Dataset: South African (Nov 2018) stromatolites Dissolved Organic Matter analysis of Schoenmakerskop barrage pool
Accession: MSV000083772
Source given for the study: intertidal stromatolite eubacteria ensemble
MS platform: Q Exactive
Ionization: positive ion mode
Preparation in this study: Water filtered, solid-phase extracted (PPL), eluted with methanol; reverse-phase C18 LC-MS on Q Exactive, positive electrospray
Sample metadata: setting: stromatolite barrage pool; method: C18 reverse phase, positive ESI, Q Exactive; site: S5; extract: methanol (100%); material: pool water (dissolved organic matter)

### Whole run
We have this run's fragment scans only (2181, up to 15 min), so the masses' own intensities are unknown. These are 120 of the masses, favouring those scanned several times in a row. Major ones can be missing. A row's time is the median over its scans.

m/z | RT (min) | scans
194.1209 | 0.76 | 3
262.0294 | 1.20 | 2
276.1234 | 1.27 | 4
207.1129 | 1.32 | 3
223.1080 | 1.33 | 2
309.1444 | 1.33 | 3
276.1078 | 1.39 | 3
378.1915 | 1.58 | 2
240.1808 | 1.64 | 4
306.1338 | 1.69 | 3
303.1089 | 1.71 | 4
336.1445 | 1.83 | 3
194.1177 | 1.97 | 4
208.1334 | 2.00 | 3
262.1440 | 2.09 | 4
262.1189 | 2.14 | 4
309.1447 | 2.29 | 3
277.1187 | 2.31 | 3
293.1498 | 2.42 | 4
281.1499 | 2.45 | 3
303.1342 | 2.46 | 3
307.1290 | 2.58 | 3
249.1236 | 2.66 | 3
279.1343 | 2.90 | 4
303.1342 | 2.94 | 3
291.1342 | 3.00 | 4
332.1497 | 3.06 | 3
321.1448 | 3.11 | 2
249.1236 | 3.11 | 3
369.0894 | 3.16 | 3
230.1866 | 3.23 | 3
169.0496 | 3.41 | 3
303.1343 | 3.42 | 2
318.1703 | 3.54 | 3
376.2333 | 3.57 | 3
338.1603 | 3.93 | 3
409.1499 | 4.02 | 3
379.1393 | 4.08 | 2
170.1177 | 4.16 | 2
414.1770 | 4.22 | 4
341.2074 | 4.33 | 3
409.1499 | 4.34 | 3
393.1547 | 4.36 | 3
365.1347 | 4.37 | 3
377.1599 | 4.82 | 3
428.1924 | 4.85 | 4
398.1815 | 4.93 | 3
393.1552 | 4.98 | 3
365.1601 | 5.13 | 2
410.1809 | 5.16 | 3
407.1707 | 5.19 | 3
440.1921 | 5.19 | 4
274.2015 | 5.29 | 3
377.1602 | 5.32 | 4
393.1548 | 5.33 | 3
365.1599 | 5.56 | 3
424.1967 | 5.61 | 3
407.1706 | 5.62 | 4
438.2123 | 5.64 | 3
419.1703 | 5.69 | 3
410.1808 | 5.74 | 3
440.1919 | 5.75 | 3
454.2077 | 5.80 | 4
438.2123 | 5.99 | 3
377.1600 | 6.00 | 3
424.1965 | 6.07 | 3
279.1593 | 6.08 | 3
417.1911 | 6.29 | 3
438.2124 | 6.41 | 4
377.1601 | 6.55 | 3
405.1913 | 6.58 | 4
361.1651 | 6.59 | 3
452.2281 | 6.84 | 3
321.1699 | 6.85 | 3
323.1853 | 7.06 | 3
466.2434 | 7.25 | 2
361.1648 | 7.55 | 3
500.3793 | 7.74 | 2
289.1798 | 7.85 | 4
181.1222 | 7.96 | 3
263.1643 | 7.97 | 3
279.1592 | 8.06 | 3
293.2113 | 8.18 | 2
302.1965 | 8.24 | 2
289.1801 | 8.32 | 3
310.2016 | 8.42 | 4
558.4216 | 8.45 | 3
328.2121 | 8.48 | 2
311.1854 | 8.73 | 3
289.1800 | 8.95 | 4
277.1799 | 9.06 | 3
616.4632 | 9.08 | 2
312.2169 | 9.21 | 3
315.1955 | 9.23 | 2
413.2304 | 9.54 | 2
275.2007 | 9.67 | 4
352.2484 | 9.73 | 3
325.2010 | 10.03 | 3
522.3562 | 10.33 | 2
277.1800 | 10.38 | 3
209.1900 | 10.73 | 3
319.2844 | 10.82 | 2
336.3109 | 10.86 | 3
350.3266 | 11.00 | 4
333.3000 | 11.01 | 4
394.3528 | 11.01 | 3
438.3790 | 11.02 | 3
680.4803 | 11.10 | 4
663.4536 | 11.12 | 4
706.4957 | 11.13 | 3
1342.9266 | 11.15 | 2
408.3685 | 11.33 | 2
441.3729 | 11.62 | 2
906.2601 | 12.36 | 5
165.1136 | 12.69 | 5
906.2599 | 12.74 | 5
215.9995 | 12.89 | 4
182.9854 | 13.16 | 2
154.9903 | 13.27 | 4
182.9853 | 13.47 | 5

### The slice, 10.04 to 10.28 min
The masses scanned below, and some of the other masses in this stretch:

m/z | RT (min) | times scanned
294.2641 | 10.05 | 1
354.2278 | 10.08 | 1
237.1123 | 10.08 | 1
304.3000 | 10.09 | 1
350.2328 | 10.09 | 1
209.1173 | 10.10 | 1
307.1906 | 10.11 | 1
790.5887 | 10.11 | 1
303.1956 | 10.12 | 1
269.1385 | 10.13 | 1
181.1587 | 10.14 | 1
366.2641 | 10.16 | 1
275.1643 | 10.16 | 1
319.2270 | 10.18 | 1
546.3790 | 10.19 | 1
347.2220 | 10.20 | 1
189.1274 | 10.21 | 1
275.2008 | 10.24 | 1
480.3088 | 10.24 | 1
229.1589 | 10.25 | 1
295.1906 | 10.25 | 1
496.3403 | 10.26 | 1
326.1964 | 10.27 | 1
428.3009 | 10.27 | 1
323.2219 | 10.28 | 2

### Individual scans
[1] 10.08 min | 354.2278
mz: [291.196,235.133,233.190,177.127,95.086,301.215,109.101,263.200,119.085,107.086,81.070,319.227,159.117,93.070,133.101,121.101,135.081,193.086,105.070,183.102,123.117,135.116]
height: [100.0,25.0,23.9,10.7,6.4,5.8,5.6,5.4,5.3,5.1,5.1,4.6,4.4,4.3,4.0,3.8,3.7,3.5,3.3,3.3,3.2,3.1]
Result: Likely formula C19H28O5 ([M+NH4]+, ion C19H32NO5+). (p = 0.98).
Peaks:
- 81.070: C6H9+
- 93.070: C7H9+
- 95.086: C7H11+
- 107.086: C8H11+
- 109.101: C8H13+
- 119.085: C9H11+
- 159.117: C12H15+
- 177.127: C12H17O+
- 233.190: C16H25O+
- 235.133: C14H19O3+
- 263.200: C17H27O2+
- 291.196: C18H27O3+

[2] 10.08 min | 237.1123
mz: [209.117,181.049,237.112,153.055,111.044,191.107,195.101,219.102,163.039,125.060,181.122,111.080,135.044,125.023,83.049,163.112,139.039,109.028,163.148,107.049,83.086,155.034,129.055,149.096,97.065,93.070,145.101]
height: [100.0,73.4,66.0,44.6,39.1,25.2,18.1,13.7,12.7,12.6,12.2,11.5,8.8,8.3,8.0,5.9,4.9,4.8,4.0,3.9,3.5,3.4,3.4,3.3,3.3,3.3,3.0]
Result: Ion formula C13H17O4+; adduct and structure open. (p = 0.99).
Peaks:
- 83.049: C5H7O+
- 109.028: C6H5O2+
- 111.044: C6H7O2+
- 111.080: C7H11O+
- 125.023: C6H5O3+
- 125.060: C7H9O2+
- 135.044: C8H7O2+
- 139.039: C7H7O3+
- 153.055: C8H9O3+
- 163.039: C9H7O3+
- 163.112: C11H15O+
- 181.049: C9H9O4+
- 181.122: C11H17O2+
- 191.107: C12H15O2+
- 195.101: C11H15O3+
- 209.117: C12H17O3+
- 219.102: C13H15O3+
- 237.112: precursor

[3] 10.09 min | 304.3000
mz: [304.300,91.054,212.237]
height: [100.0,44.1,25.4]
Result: [M]+ of C21H38N: Benzododecinium, CCCCCCCCCCCC[N+](C)(C)Cc1ccccc1, or an isomer much like it. (p = 0.97).
Peaks:
- 91.054: C7H7+
- 212.237: C14H30N+
- 304.300: precursor

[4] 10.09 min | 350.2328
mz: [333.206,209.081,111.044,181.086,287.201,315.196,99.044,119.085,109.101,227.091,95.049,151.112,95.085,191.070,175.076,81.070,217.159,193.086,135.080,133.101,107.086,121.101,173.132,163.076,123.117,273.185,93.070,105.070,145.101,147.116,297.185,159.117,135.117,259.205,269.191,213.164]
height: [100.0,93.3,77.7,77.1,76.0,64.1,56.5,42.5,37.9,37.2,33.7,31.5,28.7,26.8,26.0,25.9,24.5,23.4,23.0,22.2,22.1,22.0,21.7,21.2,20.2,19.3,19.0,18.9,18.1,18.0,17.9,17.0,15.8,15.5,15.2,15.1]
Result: Likely formula C20H28O4 ([M+NH4]+, ion C20H32NO4+). (p = 0.99).
Peaks:
- 81.070: C6H9+
- 93.070: C7H9+
- 95.049: C6H7O+
- 95.085: C7H11+
- 99.044: C5H7O2+
- 105.070: C8H9+
- 107.086: C8H11+
- 109.101: C8H13+
- 111.044: C6H7O2+
- 119.085: C9H11+
- 123.117: C9H15+
- 135.117: C10H15+
- 145.101: C11H13+
- 147.116: C11H15+
- 151.112: C10H15O+
- 159.117: C12H15+
- 163.076: C10H11O2+
- 173.132: C13H17+
- 175.076: C11H11O2+
- 181.086: C10H13O3+
- 191.070: C11H11O3+
- 193.086: C11H13O3+
- 209.081: C11H13O4+
- 213.164: C16H21+
- 217.159: C15H21O+
- 259.205: C18H27O+
- 269.191: C19H25O+
- 273.185: C18H25O2+
- 287.201: C19H27O2+
- 297.185: C20H25O2+
- 315.196: C20H27O3+
- 333.206: C20H29O4+

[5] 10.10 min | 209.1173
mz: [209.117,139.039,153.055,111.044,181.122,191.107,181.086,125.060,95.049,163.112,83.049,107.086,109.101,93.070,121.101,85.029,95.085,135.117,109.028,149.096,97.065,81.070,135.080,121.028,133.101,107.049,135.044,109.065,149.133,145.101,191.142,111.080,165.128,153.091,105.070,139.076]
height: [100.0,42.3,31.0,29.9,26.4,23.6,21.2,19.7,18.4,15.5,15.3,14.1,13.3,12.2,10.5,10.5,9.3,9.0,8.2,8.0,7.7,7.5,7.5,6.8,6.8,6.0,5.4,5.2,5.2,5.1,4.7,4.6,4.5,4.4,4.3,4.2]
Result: Ion formula C12H17O3+; adduct and structure open. (p = 0.98).
Peaks:
- 81.070: C6H9+
- 83.049: C5H7O+
- 85.029: C4H5O2+
- 93.070: C7H9+
- 95.049: C6H7O+
- 95.085: C7H11+
- 97.065: C6H9O+
- 105.070: C8H9+
- 107.049: C7H7O+
- 107.086: C8H11+
- 109.028: C6H5O2+
- 109.065: C7H9O+
- 109.101: C8H13+
- 111.044: C6H7O2+
- 111.080: C7H11O+
- 121.028: C7H5O2+
- 125.060: C7H9O2+
- 135.044: C8H7O2+
- 135.117: C10H15+
- 139.039: C7H7O3+
- 139.076: C8H11O2+
- 145.101: C11H13+
- 149.096: C10H13O+
- 153.055: C8H9O3+
- 153.091: C9H13O2+
- 163.112: C11H15O+
- 165.128: C11H17O+
- 181.086: C10H13O3+
- 181.122: C11H17O2+
- 191.107: C12H15O2+
- 209.117: precursor

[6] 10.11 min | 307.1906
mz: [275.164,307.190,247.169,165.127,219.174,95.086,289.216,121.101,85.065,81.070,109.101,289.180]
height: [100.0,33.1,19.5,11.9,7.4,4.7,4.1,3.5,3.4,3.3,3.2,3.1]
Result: Ion formula C18H27O4+; adduct and structure open. (p = 0.99).
Peaks:
- 95.086: C7H11+
- 165.127: C11H17O+
- 219.174: C15H23O+
- 247.169: C16H23O2+
- 275.164: C17H23O3+
- 307.190: precursor

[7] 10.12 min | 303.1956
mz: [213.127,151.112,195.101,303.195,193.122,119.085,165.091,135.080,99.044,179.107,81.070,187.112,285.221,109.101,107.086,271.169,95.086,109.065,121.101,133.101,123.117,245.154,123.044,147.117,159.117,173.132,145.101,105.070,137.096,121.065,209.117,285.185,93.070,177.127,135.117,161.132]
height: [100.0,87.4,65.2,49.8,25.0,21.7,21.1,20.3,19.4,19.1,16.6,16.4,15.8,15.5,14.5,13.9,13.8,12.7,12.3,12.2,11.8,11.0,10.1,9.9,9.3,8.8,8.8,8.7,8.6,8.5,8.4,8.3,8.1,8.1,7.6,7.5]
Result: Ion formula C19H27O3+; adduct and structure open. (p = 0.99).
Peaks:
- 81.070: C6H9+
- 93.070: C7H9+
- 95.086: C7H11+
- 99.044: C5H7O2+
- 105.070: C8H9+
- 107.086: C8H11+
- 109.065: C7H9O+
- 109.101: C8H13+
- 119.085: C9H11+
- 121.065: C8H9O+
- 123.044: C7H7O2+
- 123.117: C9H15+
- 135.117: C10H15+
- 137.096: C9H13O+
- 145.101: C11H13+
- 147.117: C11H15+
- 151.112: C10H15O+
- 159.117: C12H15+
- 161.132: C12H17+
- 165.091: C10H13O2+
- 173.132: C13H17+
- 177.127: C12H17O+
- 179.107: C11H15O2+
- 187.112: C13H15O+
- 193.122: C12H17O2+
- 195.101: C11H15O3+
- 209.117: C12H17O3+
- 213.127: C15H17O+
- 245.154: C16H21O2+
- 271.169: C18H23O2+
- 285.185: C19H25O2+
- 303.195: precursor

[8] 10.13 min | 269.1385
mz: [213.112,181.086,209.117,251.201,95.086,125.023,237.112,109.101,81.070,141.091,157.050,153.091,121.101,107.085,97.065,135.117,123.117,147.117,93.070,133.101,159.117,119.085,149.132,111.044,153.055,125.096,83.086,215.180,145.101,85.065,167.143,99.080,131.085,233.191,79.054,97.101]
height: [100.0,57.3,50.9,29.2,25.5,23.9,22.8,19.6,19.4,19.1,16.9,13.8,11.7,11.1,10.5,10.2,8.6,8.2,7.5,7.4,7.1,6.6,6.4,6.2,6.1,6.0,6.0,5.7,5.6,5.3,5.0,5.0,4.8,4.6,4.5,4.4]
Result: Likely formula C14H20O5 ([M+H]+, ion C14H21O5+). (p = 0.92).
Peaks:
- 79.054: C6H7+
- 81.070: C6H9+
- 83.086: C6H11+
- 85.065: C5H9O+
- 93.070: C7H9+
- 95.086: C7H11+
- 97.065: C6H9O+
- 97.101: C7H13+
- 99.080: C6H11O+
- 107.085: C8H11+
- 109.101: C8H13+
- 111.044: C6H7O2+
- 119.085: C9H11+
- 123.117: C9H15+
- 125.023: C6H5O3+
- 125.096: C8H13O+
- 131.085: C10H11+
- 135.117: C10H15+
- 141.091: C8H13O2+
- 145.101: C11H13+
- 147.117: C11H15+
- 149.132: C11H17+
- 153.055: C8H9O3+
- 153.091: C9H13O2+
- 157.050: C7H9O4+
- 159.117: C12H15+
- 167.143: C11H19O+
- 181.086: C10H13O3+
- 209.117: C12H17O3+
- 213.112: C11H17O4+
- 237.112: C13H17O4+

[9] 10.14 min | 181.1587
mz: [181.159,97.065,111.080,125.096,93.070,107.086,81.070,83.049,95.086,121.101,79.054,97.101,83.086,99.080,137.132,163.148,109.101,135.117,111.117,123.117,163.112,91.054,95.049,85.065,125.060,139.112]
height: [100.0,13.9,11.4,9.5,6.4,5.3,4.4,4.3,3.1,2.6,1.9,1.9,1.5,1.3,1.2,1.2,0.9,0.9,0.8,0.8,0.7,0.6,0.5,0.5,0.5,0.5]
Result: Ion formula C12H21O+; adduct and structure open. (p = 1.00).
Peaks:
- 79.054: C6H7+
- 81.070: C6H9+
- 83.049: C5H7O+
- 83.086: C6H11+
- 91.054: C7H7+
- 93.070: C7H9+
- 95.086: C7H11+
- 97.065: C6H9O+
- 97.101: C7H13+
- 99.080: C6H11O+
- 107.086: C8H11+
- 109.101: C8H13+
- 111.080: C7H11O+
- 111.117: C8H15+
- 123.117: C9H15+
- 125.096: C8H13O+
- 135.117: C10H15+
- 137.132: C10H17+
- 163.148: C12H19+
- 181.159: precursor

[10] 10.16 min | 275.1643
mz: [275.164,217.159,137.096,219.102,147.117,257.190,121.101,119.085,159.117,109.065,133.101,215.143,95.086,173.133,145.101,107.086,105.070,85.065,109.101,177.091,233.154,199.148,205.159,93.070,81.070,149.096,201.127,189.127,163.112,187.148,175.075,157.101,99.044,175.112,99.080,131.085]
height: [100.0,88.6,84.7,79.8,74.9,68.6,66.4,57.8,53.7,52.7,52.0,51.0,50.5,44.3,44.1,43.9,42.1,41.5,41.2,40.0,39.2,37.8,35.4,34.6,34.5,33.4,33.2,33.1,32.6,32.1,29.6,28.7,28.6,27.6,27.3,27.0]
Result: Ion formula C17H23O3+; adduct and structure open. (p = 0.99).
Peaks:
- 81.070: C6H9+
- 85.065: C5H9O+
- 93.070: C7H9+
- 95.086: C7H11+
- 99.044: C5H7O2+
- 99.080: C6H11O+
- 105.070: C8H9+
- 107.086: C8H11+
- 109.065: C7H9O+
- 109.101: C8H13+
- 119.085: C9H11+
- 131.085: C10H11+
- 137.096: C9H13O+
- 145.101: C11H13+
- 147.117: C11H15+
- 149.096: C10H13O+
- 157.101: C12H13+
- 159.117: C12H15+
- 163.112: C11H15O+
- 173.133: C13H17+
- 175.075: C11H11O2+
- 175.112: C12H15O+
- 177.091: C11H13O2+
- 187.148: C14H19+
- 189.127: C13H17O+
- 199.148: C15H19+
- 201.127: C14H17O+
- 205.159: C14H21O+
- 215.143: C15H19O+
- 217.159: C15H21O+
- 219.102: C13H15O3+
- 233.154: C15H21O2+
- 275.164: precursor

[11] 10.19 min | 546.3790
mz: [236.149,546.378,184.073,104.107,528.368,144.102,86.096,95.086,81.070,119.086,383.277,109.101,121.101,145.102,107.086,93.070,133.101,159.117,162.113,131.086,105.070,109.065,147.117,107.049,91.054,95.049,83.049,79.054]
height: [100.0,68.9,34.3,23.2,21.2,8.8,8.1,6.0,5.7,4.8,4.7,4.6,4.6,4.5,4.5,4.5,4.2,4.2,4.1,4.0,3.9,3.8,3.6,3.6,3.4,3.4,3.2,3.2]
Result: Lipid: LDGTS 22:6 (C32H51NO6, [M+H]+).
Peaks:
- 81.070: C6H9+
- 93.070: C7H9+
- 95.086: C7H11+
- 107.086: C8H11+
- 109.101: C8H13+
- 119.086: C9H11+
- 131.086: C10H11+
- 144.102: C7H14NO2+
- 145.102: C11H13+
- 159.117: C12H15+
- 162.113: C7H16NO3+
- 236.149: C10H22NO5+
- 528.368: C32H50NO5+
- 546.378: precursor

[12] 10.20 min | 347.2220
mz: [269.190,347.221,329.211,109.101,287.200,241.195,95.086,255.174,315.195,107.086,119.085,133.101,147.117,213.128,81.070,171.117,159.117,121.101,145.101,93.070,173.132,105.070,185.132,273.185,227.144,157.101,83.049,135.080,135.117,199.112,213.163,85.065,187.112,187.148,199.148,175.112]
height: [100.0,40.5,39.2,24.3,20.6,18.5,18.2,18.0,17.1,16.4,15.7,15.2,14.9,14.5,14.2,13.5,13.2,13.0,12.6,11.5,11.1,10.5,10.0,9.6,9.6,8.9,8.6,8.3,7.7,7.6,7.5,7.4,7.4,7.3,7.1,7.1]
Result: Ion formula C21H31O4+; adduct and structure open. (p = 1.00). Likely class: Prenol lipids.
Peaks:
- 81.070: C6H9+
- 83.049: C5H7O+
- 85.065: C5H9O+
- 93.070: C7H9+
- 95.086: C7H11+
- 105.070: C8H9+
- 107.086: C8H11+
- 109.101: C8H13+
- 119.085: C9H11+
- 135.117: C10H15+
- 145.101: C11H13+
- 147.117: C11H15+
- 157.101: C12H13+
- 159.117: C12H15+
- 171.117: C13H15+
- 173.132: C13H17+
- 175.112: C12H15O+
- 185.132: C14H17+
- 187.112: C13H15O+
- 187.148: C14H19+
- 199.112: C14H15O+
- 199.148: C15H19+
- 213.128: C15H17O+
- 213.163: C16H21+
- 227.144: C16H19O+
- 241.195: C18H25+
- 255.174: C18H23O+
- 269.190: C19H25O+
- 273.185: C18H25O2+
- 287.200: C19H27O2+
- 315.195: C20H27O3+
- 329.211: C21H29O3+
- 347.221: precursor

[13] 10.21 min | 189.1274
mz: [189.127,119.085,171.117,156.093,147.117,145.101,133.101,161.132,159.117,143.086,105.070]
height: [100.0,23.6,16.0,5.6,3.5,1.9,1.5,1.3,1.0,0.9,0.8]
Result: Ion formula C13H17O+; adduct and structure open. (p = 1.00).
Peaks:
- 119.085: C9H11+
- 145.101: C11H13+
- 147.117: C11H15+
- 156.093: C12H12+•
- 159.117: C12H15+
- 161.132: C12H17+
- 171.117: C13H15+
- 189.127: precursor

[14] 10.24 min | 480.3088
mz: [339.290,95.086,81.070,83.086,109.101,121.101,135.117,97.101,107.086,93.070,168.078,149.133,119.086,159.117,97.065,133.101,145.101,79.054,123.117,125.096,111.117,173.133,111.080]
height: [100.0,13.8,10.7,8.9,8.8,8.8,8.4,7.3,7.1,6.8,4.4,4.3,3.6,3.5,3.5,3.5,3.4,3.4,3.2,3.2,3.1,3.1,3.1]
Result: Lipid: LPE 18:1 (C23H46NO7P, [M+H]+). The chain is known only by its carbons and double bonds.
Peaks:
- 81.070: C6H9+
- 83.086: C6H11+
- 93.070: C7H9+
- 95.086: C7H11+
- 97.101: C7H13+
- 107.086: C8H11+
- 109.101: C8H13+
- 135.117: C10H15+
- 149.133: C11H17+
- 168.078: C5H15NO3P+
- 339.290: C21H39O3+

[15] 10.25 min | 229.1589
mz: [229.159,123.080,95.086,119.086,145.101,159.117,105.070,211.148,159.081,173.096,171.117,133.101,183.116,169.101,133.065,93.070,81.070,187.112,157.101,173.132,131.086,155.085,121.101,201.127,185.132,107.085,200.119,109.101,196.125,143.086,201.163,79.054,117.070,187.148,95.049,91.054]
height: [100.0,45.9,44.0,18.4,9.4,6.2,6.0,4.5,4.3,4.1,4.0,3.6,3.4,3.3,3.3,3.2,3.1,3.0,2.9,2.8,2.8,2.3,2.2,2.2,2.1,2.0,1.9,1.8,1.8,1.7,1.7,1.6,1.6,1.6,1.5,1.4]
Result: Ion formula C16H21O+; adduct and structure open. (p = 1.00).
Peaks:
- 81.070: C6H9+
- 93.070: C7H9+
- 95.086: C7H11+
- 105.070: C8H9+
- 107.085: C8H11+
- 119.086: C9H11+
- 131.086: C10H11+
- 133.065: C9H9O+
- 145.101: C11H13+
- 155.085: C12H11+
- 157.101: C12H13+
- 159.081: C11H11O+
- 159.117: C12H15+
- 169.101: C13H13+
- 171.117: C13H15+
- 173.096: C12H13O+
- 173.132: C13H17+
- 183.116: C14H15+
- 185.132: C14H17+
- 187.112: C13H15O+
- 201.127: C14H17O+
- 211.148: C16H19+
- 229.159: precursor

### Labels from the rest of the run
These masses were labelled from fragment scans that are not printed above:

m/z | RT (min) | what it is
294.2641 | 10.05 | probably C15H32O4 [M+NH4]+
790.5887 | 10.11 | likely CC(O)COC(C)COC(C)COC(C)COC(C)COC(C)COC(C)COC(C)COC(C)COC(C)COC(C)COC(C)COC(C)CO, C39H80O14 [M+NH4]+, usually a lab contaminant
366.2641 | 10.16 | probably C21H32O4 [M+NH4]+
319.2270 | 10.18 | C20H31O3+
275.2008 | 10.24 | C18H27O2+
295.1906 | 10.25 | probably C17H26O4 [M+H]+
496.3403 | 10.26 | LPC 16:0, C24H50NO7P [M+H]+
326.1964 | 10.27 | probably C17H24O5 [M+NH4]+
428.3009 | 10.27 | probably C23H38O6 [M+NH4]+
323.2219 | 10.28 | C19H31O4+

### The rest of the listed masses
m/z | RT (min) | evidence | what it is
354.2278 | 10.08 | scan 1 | probably C19H28O5 [M+NH4]+
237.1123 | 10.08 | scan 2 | C13H17O4+
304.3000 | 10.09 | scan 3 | Benzododecinium or an isomer, C21H38N [M]+, usually a lab contaminant
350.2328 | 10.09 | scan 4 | probably C20H28O4 [M+NH4]+
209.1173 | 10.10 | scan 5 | C12H17O3+
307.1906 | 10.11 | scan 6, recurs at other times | C18H27O4+ (perhaps background, or a peak's tail)
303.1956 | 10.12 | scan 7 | C19H27O3+
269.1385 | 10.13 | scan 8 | probably C14H20O5 [M+H]+
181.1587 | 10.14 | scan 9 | C12H21O+
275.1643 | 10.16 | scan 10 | C17H23O3+
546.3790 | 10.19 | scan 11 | LDGTS 22:6, C32H51NO6 [M+H]+
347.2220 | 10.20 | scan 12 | C21H31O4+
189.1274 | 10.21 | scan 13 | C13H17O+
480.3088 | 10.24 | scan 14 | LPE 18:1, C23H46NO7P [M+H]+
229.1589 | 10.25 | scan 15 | C16H21O+